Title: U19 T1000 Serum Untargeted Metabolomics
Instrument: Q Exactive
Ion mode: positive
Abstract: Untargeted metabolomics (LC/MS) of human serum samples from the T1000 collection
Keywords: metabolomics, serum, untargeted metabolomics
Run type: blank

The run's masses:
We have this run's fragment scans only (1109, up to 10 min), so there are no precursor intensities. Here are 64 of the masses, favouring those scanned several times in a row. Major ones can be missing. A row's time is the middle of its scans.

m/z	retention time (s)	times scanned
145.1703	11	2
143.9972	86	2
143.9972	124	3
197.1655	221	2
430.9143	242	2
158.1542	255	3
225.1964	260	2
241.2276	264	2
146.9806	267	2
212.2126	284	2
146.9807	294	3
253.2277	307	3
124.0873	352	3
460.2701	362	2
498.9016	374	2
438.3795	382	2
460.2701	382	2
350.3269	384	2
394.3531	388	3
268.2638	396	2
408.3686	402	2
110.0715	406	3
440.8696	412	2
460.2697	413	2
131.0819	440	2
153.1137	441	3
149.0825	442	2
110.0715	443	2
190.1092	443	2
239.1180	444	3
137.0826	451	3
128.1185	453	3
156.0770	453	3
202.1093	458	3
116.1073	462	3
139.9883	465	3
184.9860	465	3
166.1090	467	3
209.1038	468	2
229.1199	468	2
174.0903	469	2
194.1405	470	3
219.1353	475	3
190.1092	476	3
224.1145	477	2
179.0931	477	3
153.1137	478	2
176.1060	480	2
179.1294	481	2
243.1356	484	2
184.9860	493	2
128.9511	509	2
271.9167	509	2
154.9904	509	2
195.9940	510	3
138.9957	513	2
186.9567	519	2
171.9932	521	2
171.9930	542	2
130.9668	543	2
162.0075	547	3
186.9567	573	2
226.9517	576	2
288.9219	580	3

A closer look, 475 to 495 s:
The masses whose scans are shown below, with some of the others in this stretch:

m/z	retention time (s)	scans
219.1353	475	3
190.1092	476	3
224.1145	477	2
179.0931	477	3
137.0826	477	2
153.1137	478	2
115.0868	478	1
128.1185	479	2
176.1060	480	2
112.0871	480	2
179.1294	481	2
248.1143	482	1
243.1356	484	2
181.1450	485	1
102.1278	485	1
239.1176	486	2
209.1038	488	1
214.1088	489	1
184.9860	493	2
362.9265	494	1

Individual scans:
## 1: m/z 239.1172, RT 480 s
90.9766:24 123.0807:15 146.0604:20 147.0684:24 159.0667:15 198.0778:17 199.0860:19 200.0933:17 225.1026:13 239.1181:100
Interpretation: Ion C15H15N2O+, likely [M+H]+ of C15H14N2O; structure open.

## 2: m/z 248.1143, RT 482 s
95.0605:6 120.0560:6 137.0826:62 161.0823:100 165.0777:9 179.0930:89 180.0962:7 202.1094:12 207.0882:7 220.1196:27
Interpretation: Best ion formula, uncertain: C11H14N5O2+.
Assigned peaks:
- 95.0605 C5H7N2+
- 120.0560 C6H6N3+
- 137.0826 C6H9N4+
- 161.0823 C8H9N4+ (C3H5NO2 lost)
- 165.0777 C7H9N4O+ (C4H5NO lost)
- 179.0930 C8H11N4O+ (C3H3NO lost)
- 202.1094 C10H12N5+ (CH2O2 lost)
- 207.0882 C9H11N4O2+ (C2H3N lost)
- 220.1196 C10H14N5O+ (CO lost)

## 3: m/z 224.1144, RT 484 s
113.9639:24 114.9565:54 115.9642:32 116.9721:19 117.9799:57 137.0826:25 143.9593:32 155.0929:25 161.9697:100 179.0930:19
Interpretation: Neutral losses: CH3NO to 179.0930. Small ions: 155.0929 C6H11N4O+, 137.0826 C6H9N4+. Formula: undetermined. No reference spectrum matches.

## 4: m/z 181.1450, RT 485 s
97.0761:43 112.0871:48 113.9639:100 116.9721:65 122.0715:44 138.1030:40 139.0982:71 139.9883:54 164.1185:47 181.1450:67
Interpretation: The ion is C9H17N4+. A better scan would help confirm this.
Assigned peaks:
- 97.0761 C5H9N2+ (C4H8N2 lost)
- 112.0871 C5H10N3+ (C4H7N lost)
- 122.0715 C6H8N3+ (C3H9N lost)
- 138.1030 C7H12N3+ (C2H5N lost)
- 139.0982 C6H11N4+ (C3H6 lost)
- 164.1185 C9H14N3+ (NH3 lost)
- 181.1450 precursor

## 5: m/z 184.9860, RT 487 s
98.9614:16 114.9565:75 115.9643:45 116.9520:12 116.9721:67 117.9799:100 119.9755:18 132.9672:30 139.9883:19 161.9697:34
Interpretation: Reads as inorganic or metal-containing ion. A better scan would help confirm this.

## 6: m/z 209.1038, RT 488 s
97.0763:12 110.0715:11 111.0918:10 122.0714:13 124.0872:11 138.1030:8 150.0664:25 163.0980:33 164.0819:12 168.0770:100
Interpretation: Best ion formula, uncertain: C9H13N4O2+.
Assigned peaks:
- 97.0763 C5H9N2+
- 110.0715 C5H8N3+ (C4H5NO2 lost)
- 111.0918 C6H11N2+ (C3H2N2O2 lost)
- 122.0714 C6H8N3+ (C3H5NO2 lost)
- 124.0872 C6H10N3+ (C3H3NO2 lost)
- 138.1030 C7H12N3+ (C2HNO2 lost)
- 150.0664 C7H8N3O+ (C2H5NO lost)
- 163.0980 C8H11N4+ (CH2O2 lost)
- 164.0819 C8H10N3O+ (CH3NO lost)
- 168.0770 C7H10N3O2+ (C2H3N lost)

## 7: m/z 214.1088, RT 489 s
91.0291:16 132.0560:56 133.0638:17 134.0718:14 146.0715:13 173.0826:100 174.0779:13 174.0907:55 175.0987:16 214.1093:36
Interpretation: The ion is C11H12N5+. A better scan would help confirm this.
Assigned peaks:
- 91.0291 C5H3N2+
- 132.0560 C7H6N3+ (C4H6N2 lost)
- 133.0638 C7H7N3+•
- 134.0718 C7H8N3+ (C4H4N2 lost)
- 146.0715 C8H8N3+ (C3H4N2 lost)
- 173.0826 C9H9N4+ (C2H3N lost)
- 174.0779 C8H8N5+ (C3H4 lost)
- 174.0907 C9H10N4+•
- 175.0987 C9H11N4+ (C2HN lost)
- 214.1093 precursor

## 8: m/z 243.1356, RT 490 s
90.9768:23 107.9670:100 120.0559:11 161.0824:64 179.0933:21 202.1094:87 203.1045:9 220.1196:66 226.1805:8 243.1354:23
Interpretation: The ion is C12H15N6+. This ion alone may not settle the call. Some main peaks are unassigned, so the spectrum may be mixed.

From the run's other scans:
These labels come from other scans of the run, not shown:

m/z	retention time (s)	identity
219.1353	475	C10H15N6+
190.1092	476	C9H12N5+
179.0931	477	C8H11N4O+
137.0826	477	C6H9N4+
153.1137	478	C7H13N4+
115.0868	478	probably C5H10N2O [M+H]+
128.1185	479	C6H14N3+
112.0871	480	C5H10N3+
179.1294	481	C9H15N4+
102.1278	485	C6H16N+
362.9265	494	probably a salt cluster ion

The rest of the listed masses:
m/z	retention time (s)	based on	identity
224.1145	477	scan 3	no label
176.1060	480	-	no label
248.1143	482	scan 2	tentatively C11H14N5O2+
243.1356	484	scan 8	probably C12H15N6+ (the spectrum may be mixed)
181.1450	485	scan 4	probably C9H17N4+
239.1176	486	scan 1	probably C15H14N2O [M+H]+
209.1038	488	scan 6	tentatively C9H13N4O2+
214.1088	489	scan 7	probably C11H12N5+
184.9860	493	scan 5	probably an inorganic or metal-containing ion